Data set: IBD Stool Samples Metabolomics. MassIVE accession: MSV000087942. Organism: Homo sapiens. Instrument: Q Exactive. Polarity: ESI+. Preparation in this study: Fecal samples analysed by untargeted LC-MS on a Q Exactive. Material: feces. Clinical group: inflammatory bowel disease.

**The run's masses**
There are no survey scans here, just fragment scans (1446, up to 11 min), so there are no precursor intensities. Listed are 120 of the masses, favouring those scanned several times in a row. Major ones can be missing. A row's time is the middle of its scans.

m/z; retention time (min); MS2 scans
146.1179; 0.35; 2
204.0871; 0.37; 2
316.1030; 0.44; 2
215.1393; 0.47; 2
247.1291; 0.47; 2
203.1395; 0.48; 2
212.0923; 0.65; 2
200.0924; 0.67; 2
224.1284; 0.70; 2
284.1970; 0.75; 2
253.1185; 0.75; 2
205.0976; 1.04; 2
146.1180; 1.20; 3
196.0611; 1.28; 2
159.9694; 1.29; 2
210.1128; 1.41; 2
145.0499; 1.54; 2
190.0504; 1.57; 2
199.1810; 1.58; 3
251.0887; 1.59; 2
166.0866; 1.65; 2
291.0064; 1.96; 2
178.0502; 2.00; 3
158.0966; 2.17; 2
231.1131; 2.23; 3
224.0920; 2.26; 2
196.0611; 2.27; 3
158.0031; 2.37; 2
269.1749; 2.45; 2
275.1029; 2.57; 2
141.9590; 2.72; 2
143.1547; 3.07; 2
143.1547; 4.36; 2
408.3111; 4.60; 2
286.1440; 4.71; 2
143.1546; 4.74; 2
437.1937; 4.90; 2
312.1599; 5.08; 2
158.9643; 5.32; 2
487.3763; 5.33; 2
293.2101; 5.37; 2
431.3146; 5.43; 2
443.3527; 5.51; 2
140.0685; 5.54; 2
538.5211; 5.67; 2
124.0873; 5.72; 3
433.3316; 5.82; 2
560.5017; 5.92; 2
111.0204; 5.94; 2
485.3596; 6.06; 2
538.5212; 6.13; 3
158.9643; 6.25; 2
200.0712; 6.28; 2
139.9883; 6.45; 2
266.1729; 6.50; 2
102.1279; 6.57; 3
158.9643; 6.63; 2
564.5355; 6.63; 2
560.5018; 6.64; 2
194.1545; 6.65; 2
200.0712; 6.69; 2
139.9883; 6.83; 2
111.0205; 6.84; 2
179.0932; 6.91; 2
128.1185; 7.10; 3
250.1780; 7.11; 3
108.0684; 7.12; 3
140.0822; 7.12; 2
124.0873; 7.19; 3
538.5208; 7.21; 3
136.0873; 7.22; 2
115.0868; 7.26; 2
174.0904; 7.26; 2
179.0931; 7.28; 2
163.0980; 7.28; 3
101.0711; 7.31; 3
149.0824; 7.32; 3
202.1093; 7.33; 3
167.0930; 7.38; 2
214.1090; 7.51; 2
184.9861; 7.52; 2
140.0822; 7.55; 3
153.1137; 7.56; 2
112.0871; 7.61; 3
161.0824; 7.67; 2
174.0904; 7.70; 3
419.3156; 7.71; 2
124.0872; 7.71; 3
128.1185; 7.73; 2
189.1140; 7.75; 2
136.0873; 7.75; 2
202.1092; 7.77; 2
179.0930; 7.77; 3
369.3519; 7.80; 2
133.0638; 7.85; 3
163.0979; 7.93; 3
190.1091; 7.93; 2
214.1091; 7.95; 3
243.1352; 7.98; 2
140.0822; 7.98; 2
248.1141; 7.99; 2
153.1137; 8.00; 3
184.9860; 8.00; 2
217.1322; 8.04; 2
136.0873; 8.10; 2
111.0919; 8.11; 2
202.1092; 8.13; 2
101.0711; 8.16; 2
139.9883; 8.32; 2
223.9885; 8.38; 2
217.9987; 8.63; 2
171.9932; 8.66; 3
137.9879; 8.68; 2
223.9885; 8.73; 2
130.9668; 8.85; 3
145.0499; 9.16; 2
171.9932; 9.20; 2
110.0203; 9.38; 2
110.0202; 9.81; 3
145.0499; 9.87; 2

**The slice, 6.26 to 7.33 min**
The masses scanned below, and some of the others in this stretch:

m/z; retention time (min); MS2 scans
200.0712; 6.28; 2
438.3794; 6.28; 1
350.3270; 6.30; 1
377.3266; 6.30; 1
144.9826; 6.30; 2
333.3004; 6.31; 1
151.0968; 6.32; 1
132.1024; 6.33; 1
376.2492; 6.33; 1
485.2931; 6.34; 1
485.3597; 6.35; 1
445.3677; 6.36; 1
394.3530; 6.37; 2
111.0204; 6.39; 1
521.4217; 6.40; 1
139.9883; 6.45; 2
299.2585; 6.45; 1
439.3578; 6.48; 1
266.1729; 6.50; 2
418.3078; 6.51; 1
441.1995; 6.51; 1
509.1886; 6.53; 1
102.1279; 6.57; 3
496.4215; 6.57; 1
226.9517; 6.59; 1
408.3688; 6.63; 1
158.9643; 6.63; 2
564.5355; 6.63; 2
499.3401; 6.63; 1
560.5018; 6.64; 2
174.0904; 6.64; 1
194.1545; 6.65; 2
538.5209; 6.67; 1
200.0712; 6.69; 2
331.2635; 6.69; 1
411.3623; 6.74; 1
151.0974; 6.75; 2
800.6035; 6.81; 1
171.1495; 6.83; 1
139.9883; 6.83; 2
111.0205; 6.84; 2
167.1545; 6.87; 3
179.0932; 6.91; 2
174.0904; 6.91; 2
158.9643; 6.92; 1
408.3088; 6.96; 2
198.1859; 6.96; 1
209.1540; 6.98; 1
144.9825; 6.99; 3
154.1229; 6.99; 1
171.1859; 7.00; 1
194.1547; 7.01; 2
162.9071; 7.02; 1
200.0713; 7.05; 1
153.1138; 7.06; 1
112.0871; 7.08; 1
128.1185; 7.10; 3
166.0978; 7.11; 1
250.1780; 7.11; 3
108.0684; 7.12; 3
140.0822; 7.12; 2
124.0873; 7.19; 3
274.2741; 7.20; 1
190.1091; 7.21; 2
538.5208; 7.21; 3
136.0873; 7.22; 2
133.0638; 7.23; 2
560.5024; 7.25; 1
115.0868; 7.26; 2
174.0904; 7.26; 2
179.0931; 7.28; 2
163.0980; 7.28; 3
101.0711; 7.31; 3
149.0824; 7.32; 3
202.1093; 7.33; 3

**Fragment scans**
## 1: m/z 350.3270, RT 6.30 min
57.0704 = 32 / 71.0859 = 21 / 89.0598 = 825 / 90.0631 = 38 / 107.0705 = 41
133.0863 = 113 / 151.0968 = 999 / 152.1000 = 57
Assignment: [M+NH4]+ of C19H40O4; a weak lead is 2-[2-(2-tridecoxyethoxy)ethoxy]ethanol, CCCCCCCCCCCCCOCCOCCOCCO or something close to it. Confidence 0.50. Class: Organooxygen compounds.
Annotated peaks: 107.0705 = C4H11O3+; 151.0968 = C6H15O4+

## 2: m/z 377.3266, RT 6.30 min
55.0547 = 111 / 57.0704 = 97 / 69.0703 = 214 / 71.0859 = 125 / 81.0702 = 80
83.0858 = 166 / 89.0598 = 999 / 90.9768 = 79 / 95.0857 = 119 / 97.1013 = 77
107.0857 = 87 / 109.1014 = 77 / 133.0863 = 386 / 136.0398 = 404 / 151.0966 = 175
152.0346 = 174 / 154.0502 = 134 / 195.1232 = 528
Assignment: Best ion formula, uncertain: C21H45O5+. Confidence 0.77. Class: Organooxygen compounds.
Annotated peaks: 55.0547 = C4H7+; 57.0704 = C4H9+; 69.0703 = C5H9+; 71.0859 = C5H11+; 81.0702 = C6H9+; 83.0858 = C6H11+; 95.0857 = C7H11+; 97.1013 = C7H13+; 107.0857 = C8H11+; 109.1014 = C8H13+; 151.0966 = C6H15O4+; 195.1232 = C8H19O5+
Structure candidates for C21H44O5 [M+H]+, most likely first: 2-[2-[2-(2-tridecoxyethoxy)ethoxy]ethoxy]ethanol, CCCCCCCCCCCCCOCCOCCOCCOCCO, p=0.14; 2-[2-[2-(2-tridecan-7-yloxyethoxy)ethoxy]ethoxy]ethanol, CCCCCCC(CCCCCC)OCCOCCOCCOCCO, p=0.08; 2-[2-[2-(2-tridecan-6-yloxyethoxy)ethoxy]ethoxy]ethanol, CCCCCCCC(CCCCC)OCCOCCOCCOCCO, p=0.05; 2-[2-[2-(2-tridecan-5-yloxyethoxy)ethoxy]ethoxy]ethanol, CCCCCCCCC(CCCC)OCCOCCOCCOCCO, p=0.05; something else, p=0.68

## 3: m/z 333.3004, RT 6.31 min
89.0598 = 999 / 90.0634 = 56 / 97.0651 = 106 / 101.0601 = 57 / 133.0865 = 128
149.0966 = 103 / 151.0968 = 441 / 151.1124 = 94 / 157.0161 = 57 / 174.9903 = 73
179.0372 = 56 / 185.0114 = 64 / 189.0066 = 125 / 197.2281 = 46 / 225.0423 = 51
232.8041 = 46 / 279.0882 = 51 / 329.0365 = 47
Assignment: Comes out with scan 1, and together they fit one molecule, C19H40O4, as [M+NH4]+ there and [M+H]+ here. [M+H]+ of C19H40O4; a weak lead is 2-[2-(2-tridecoxyethoxy)ethoxy]ethanol, CCCCCCCCCCCCCOCCOCCOCCO or something close to it. Confidence 0.61. Class: Organooxygen compounds.
Annotated peaks: 97.0651 = C6H9O+; 101.0601 = C5H9O2+; 151.0968 = C6H15O4+; 151.1124 = C10H15O+

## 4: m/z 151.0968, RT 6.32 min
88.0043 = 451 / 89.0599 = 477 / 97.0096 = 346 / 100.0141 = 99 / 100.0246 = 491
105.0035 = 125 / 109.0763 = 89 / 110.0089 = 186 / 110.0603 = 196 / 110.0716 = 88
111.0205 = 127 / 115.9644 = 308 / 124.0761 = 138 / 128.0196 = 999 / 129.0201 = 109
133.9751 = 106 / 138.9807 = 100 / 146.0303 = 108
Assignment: Composition C6H15O4+; not identified further. May be an in-source fragment. Some main peaks are unassigned, so the spectrum may be mixed.

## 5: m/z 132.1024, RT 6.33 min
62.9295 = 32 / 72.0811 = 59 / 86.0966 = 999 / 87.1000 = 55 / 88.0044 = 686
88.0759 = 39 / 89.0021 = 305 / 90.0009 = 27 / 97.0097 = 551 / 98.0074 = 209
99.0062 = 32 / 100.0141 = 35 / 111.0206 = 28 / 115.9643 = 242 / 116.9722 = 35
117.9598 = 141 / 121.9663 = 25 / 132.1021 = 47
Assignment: C6H14NO2+; most likely C6H13NO2 as [M+H]+. No structure assigned. Some main peaks are unassigned, so the spectrum may be mixed.

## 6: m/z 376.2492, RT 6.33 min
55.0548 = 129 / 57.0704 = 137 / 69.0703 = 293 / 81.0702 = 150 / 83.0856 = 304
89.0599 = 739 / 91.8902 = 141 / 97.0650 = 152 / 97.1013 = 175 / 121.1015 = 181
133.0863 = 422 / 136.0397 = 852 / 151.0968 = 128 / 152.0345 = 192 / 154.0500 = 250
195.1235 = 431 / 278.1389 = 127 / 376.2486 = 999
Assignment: Low-mass fragments fit 154.0500 C7H8NO3+, 151.0968 C6H15O4+, 133.0863 C6H13O3+, 121.1015 C9H13+, 97.1013 C7H13+, 97.0650 C6H9O+, 89.0599 C4H9O2+, 83.0856 C6H11+, 81.0702 C6H9+, 69.0703 C5H9+, 57.0704 C4H9+, 55.0548 C4H7+. Commonly read as 133.0863 (polyethylene glycol unit), 89.0599 (polyethylene glycol unit), though other structures fit.

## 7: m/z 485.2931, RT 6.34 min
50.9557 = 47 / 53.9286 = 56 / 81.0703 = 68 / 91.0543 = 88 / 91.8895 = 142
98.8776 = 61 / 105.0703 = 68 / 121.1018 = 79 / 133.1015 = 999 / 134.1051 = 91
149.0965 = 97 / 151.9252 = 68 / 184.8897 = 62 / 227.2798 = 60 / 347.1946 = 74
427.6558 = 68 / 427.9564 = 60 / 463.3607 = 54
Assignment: Low-mass fragments fit 149.0965 C10H13O+, 133.1015 C10H13+, 121.1018 C9H13+, 105.0703 C8H9+, 91.0543 C7H7+, 81.0703 C6H9+.

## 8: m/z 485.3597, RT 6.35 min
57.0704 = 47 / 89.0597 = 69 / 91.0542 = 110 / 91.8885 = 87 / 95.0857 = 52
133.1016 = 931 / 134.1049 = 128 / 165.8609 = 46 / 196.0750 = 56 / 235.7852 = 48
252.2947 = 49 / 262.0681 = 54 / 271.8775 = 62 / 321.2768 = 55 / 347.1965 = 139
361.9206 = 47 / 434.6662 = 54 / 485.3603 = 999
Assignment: C29H50NaO4+; most likely C29H50O4 as [M+Na]+. No structure assigned. This ion alone may not settle the call. Confidence 0.72.
Annotated peaks: 57.0704 = C4H9+; 91.0542 = C7H7+; 95.0857 = C7H11+; 133.1016 = C10H13+; 321.2768 = C19H38NaO2+; 485.3603 = C29H50NaO4+ precursor

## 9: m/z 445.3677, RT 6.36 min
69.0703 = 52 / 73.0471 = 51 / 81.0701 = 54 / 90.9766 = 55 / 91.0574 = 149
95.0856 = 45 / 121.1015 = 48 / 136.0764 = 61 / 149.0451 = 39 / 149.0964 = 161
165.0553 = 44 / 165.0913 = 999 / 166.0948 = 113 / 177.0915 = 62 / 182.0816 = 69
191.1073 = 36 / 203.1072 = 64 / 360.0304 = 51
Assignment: C29H49O3+; most likely C29H48O3 as [M+H]+. No structure assigned. Confidence 0.82. Class: Prenol lipids.
Annotated peaks: 69.0703 = C5H9+; 81.0701 = C6H9+; 95.0856 = C7H11+; 121.1015 = C9H13+; 149.0964 = C10H13O+; 165.0553 = C9H9O3+; 165.0913 = C10H13O2+; 177.0915 = C11H13O2+; 203.1072 = C13H15O2+

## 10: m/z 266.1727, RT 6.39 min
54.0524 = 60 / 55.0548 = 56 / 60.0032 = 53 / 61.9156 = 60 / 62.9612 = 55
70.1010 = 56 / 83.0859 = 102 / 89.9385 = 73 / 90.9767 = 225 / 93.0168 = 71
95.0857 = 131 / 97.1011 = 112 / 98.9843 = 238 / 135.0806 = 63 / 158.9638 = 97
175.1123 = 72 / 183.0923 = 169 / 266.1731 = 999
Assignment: Composition C13H25NNaO3+; not identified further. This ion alone may not settle the call.

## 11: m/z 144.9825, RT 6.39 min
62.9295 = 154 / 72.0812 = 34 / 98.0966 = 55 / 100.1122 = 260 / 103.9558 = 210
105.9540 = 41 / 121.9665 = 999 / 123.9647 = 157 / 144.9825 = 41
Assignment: Likely inorganic or metal-containing ion. Confidence 0.80.

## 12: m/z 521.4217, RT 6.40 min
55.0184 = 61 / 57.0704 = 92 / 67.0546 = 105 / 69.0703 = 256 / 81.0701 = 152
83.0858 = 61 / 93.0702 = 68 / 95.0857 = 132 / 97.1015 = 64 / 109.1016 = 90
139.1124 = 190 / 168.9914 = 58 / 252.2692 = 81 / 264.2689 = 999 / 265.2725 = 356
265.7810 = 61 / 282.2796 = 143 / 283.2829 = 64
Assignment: Low-mass fragments fit 139.1124 C9H15O+, 109.1016 C8H13+, 97.1015 C7H13+, 95.0857 C7H11+, 93.0702 C7H9+, 83.0858 C6H11+, 81.0701 C6H9+, 69.0703 C5H9+, 67.0546 C5H7+, 57.0704 C4H9+, 55.0184 C3H3O+.

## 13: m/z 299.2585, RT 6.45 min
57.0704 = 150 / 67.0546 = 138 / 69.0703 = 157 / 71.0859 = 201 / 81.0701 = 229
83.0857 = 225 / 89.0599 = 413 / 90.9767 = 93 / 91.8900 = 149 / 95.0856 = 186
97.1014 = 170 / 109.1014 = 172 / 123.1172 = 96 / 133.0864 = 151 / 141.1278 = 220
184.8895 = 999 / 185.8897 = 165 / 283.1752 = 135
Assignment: Composition C18H35O3+; not identified further. Confidence 1.00.
Annotated peaks: 57.0704 = C4H9+; 67.0546 = C5H7+; 69.0703 = C5H9+; 71.0859 = C5H11+; 81.0701 = C6H9+; 83.0857 = C6H11+; 95.0856 = C7H11+; 97.1014 = C7H13+; 109.1014 = C8H13+; 123.1172 = C9H15+; 141.1278 = C9H17O+

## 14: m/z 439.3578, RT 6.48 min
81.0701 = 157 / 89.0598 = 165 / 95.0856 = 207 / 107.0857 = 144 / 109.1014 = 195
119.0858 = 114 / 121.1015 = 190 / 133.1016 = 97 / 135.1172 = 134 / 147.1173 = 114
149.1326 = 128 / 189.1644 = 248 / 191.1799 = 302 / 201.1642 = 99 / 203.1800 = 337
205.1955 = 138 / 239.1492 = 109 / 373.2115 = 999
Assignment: Composition C30H47O2+; not identified further. Confidence 1.00. Class: Prenol lipids.
Annotated peaks: 81.0701 = C6H9+; 95.0856 = C7H11+; 107.0857 = C8H11+; 109.1014 = C8H13+; 119.0858 = C9H11+; 121.1015 = C9H13+; 133.1016 = C10H13+; 135.1172 = C10H15+; 147.1173 = C11H15+; 149.1326 = C11H17+; 189.1644 = C14H21+; 191.1799 = C14H23+; 201.1642 = C15H21+; 203.1800 = C15H23+; 205.1955 = C15H25+

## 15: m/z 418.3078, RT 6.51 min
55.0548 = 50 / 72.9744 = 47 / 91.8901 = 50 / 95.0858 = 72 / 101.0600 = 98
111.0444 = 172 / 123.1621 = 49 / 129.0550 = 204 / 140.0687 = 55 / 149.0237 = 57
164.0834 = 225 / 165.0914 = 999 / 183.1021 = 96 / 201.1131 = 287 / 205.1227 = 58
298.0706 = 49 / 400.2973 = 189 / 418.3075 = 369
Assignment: Tentative formulas, best first: C22H45NO4P+ 0.44; C24H40N3O3+ 0.19. Mass differences fit H2O to 400.2973. Low-mass fragments fit 165.0914 C10H13O2+, 129.0550 C6H9O3+, 111.0444 C6H7O2+, 101.0600 C5H9O2+, 95.0858 C7H11+, 55.0548 C4H7+.

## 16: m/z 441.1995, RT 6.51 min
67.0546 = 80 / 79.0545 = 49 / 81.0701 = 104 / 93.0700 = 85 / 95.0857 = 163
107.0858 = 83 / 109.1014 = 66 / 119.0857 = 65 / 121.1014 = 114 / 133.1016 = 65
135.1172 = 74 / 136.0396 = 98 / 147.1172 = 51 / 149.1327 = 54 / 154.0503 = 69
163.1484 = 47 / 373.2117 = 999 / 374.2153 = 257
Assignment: Low-mass fragments fit 154.0503 C7H8NO3+, 149.1327 C11H17+, 147.1172 C11H15+, 135.1172 C10H15+, 133.1016 C10H13+, 121.1014 C9H13+, 119.0857 C9H11+, 109.1014 C8H13+, 107.0858 C8H11+, 95.0857 C7H11+, 93.0700 C7H9+, 81.0701 C6H9+, 67.0546 C5H7+.

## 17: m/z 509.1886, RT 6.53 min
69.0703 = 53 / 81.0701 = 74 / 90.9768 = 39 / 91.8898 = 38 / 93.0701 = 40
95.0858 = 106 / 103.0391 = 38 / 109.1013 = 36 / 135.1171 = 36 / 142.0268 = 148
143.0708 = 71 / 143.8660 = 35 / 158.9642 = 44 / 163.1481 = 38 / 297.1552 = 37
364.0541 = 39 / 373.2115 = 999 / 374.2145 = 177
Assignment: Low-mass fragments fit 143.0708 C7H11O3+, 95.0858 C7H11+, 81.0701 C6H9+, 69.0703 C5H9+.

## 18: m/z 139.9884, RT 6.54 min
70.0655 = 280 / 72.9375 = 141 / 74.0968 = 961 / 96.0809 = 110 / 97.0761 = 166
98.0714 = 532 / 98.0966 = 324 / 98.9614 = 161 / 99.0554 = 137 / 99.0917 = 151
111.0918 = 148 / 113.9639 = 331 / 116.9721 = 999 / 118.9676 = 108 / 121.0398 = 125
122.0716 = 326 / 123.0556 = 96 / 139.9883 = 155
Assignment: Likely inorganic or metal-containing ion. This scan alone may not settle the call. Confidence 0.78.

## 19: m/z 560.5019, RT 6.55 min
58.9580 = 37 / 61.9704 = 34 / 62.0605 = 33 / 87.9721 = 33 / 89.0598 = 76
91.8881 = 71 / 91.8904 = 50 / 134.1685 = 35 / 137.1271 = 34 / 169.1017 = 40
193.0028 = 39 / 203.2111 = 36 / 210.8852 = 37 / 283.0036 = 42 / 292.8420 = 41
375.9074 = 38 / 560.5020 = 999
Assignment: Composition C34H67NNaO3+; not identified further. This ion alone may not settle the call.

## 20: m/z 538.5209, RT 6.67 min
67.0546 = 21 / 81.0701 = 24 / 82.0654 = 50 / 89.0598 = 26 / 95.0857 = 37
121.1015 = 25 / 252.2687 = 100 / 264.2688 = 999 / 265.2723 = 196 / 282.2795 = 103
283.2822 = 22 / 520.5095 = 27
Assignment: Cer 18:1;O2/16:0, C34H67NO3, [M+H]+; ceramide by its class-specific fragments.
Annotated peaks: 82.0654 = C5H8N+; 252.2687 = C17H34N+; 264.2688 = C18H34N+; 282.2795 = C18H36NO+

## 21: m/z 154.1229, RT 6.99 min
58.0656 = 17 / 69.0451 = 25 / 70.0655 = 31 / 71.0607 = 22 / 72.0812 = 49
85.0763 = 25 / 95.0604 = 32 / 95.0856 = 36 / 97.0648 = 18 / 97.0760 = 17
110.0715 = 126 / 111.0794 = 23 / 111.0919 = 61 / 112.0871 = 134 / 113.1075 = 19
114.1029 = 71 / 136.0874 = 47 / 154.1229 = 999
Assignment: Best ion formula, uncertain: C9H16NO+.

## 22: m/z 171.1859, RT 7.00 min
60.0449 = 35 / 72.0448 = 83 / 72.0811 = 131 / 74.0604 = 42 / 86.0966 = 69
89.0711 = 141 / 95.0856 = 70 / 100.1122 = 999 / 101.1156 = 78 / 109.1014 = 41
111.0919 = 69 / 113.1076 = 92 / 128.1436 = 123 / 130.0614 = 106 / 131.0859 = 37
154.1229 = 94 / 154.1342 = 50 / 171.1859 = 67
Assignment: C10H23N2+; most likely C10H22N2 as [M+H]+. No structure assigned. Confidence 0.85.
Annotated peaks: 72.0811 = C4H10N+ loss of C6H13N; 86.0966 = C5H12N+ loss of C5H11N; 100.1122 = C6H14N+ loss of C4H9N; 113.1076 = C6H13N2+ loss of C4H10; 128.1436 = C8H18N+ loss of C2H5N; 171.1859 = C10H23N2+ precursor

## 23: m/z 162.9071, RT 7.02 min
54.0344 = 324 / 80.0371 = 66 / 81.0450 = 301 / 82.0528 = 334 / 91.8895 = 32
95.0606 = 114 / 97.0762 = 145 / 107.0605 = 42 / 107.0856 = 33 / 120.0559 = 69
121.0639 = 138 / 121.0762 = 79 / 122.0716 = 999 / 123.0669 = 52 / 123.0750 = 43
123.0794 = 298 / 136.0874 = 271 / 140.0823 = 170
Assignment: Unknown.

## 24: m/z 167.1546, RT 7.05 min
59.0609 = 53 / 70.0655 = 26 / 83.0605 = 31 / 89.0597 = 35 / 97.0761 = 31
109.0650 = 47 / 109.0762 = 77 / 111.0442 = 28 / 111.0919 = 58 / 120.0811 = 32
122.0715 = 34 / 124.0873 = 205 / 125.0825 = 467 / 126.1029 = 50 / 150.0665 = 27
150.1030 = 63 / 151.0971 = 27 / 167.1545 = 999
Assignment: Best ion formula, uncertain: C10H19N2+. This spectrum alone may not be enough to confirm it.

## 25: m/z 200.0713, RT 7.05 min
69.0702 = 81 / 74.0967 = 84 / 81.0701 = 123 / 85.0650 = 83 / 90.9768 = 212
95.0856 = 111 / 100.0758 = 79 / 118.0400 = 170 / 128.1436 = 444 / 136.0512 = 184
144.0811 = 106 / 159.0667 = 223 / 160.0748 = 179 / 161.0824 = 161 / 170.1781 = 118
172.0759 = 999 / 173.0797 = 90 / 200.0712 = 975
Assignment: Best ion formula, uncertain: C12H10NO2+. This spectrum alone may not be enough to confirm it.

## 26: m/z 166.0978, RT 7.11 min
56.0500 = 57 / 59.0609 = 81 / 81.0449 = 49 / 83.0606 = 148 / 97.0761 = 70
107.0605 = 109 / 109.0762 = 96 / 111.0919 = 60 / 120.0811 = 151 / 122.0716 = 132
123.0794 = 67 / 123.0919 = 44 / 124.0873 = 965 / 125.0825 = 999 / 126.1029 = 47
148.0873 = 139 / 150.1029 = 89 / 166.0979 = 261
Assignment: C8H12N3O+; most likely C8H11N3O as [M+H]+. No structure assigned. Confidence 0.87.
Annotated peaks: 56.0500 = C3H6N+; 59.0609 = C2H7N2+; 81.0449 = C4H5N2+ loss of C4H7NO; 83.0606 = C4H7N2+ loss of C4H5NO; 97.0761 = C5H9N2+ loss of C3H3NO; 107.0605 = C6H7N2+ loss of C2H5NO; 109.0762 = C6H9N2+ loss of C2H3NO; 111.0919 = C6H11N2+ loss of C2HNO; 122.0716 = C6H8N3+ loss of C2H4O; 123.0919 = C7H11N2+ loss of HNCO; 124.0873 = C6H10N3+ loss of C2H2O; 148.0873 = C8H10N3+ loss of H2O; 166.0979 = C8H12N3O+ precursor
Structure candidates for C8H11N3O [M+H]+, most likely first: N-(2,5-dimethylpyrimidin-4-yl)acetamide, CC(=O)Nc1nc(C)ncc1C (in silico), p=0.09; CC(=O)Nc1cnc(C)nc1C (in silico), p=0.04; CC(=O)Nc1nc(C)cnc1C (in silico), p=0.04; something else, p=0.83

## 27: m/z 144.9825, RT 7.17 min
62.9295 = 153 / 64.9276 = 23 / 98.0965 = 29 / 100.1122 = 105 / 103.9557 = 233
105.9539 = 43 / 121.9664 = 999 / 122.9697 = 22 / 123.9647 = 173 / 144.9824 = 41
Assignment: Likely inorganic or metal-containing ion. Confidence 0.80.

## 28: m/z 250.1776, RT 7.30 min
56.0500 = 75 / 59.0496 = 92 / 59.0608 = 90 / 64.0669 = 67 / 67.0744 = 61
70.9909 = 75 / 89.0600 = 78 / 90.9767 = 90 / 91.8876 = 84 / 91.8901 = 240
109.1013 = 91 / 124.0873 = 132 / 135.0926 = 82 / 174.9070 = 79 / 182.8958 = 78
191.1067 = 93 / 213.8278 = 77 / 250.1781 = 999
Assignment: Best ion formula, uncertain: C13H25NNaO2+. This scan alone may not settle the call.

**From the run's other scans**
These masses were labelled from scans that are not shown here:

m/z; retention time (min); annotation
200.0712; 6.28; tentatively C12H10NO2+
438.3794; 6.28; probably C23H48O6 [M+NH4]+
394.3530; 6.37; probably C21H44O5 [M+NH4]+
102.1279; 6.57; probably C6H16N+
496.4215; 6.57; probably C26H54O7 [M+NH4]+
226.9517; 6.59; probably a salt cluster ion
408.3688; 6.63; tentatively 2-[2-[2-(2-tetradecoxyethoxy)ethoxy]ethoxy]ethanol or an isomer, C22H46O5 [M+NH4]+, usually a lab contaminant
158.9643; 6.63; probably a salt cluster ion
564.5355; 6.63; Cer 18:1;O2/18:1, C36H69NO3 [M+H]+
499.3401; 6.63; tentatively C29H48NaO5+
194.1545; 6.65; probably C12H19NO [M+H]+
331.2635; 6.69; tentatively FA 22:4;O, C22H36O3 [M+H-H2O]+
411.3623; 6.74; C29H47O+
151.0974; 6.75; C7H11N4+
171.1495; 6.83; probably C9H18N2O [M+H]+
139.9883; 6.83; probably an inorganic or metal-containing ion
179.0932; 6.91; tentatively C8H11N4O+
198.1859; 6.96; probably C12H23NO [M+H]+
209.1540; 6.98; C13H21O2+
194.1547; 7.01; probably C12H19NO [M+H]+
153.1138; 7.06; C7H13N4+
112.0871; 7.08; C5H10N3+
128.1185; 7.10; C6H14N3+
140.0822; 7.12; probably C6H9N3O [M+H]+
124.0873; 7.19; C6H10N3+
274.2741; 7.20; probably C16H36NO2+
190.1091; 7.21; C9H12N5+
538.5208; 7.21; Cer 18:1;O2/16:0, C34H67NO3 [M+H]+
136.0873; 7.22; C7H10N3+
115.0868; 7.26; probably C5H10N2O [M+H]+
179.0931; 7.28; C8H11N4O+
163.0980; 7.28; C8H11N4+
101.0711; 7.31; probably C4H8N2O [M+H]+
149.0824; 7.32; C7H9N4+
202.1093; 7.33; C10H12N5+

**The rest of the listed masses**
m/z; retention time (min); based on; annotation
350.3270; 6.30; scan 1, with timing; probably [M+NH4]+ of the molecule that gives 333.3004 (tentatively 2-[2-(2-tridecoxyethoxy)ethoxy]ethanol or an isomer), usually a lab contaminant
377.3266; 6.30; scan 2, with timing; probably [M+H]+ of the molecule that gives 394.3530 (C21H44O5)
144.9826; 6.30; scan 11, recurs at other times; probably an inorganic or metal-containing ion (perhaps background, or a peak's tail)
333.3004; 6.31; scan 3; tentatively 2-[2-(2-tridecoxyethoxy)ethoxy]ethanol or an isomer, C19H40O4 [M+H]+, usually a lab contaminant
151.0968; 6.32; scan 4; probably C6H15O4+ (the spectrum may be mixed)
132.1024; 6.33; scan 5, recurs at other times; probably C6H13NO2 [M+H]+ (the spectrum may be mixed) (perhaps background, or a peak's tail)
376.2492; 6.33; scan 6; not assigned
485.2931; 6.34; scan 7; not assigned
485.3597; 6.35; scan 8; probably C29H50O4 [M+Na]+
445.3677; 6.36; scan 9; probably C29H48O3 [M+H]+
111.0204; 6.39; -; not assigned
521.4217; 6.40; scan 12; not assigned
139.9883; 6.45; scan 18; probably an inorganic or metal-containing ion
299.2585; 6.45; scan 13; C18H35O3+
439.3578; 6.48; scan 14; C30H47O2+
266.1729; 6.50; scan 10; probably C13H25NNaO3+
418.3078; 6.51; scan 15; not assigned
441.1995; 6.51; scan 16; not assigned
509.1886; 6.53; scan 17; not assigned
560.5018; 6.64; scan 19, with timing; probably [M+Na]+ of the molecule that gives 538.5209 (Cer 18:1;O2/16:0)
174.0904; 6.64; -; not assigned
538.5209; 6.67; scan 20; Cer 18:1;O2/16:0, C34H67NO3 [M+H]+
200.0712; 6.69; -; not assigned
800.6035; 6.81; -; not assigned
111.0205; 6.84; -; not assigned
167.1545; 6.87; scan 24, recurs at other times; tentatively C10H19N2+ (perhaps background, or a peak's tail)
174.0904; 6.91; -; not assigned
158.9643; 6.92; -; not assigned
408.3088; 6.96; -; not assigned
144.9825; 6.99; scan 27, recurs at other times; probably an inorganic or metal-containing ion (perhaps background, or a peak's tail)
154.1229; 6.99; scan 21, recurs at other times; tentatively C9H16NO+ (perhaps background, or a peak's tail)
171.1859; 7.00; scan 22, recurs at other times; probably C10H22N2 [M+H]+ (perhaps background, or a peak's tail)
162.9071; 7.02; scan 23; not assigned
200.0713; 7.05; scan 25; tentatively C12H10NO2+
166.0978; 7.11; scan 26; probably C8H11N3O [M+H]+
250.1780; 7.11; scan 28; tentatively C13H25NNaO2+
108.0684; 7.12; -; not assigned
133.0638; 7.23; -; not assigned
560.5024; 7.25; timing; probably [M+Na]+ of the molecule that gives 538.5208 (Cer 18:1;O2/16:0)
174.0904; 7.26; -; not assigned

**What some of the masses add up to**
- At 6.31 min, 2 masses probably come from one molecule, tentatively 2-[2-(2-tridecoxyethoxy)ethoxy]ethanol or an isomer (C19H40O4), usually a lab contaminant: 333.3004 [M+H]+ and 350.3270 [M+NH4]+.
- At 6.37 min, 2 masses probably come from one molecule, C21H44O5: 394.3530 [M+NH4]+ and 377.3266 [M+H]+.
- At 6.67 min, 2 masses probably come from one molecule, Cer 18:1;O2/16:0 (C34H67NO3): 538.5209 [M+H]+ and 560.5018 [M+Na]+.
- At 7.21 min, 2 masses probably come from one molecule, Cer 18:1;O2/16:0 (C34H67NO3): 538.5208 [M+H]+ and 560.5024 [M+Na]+.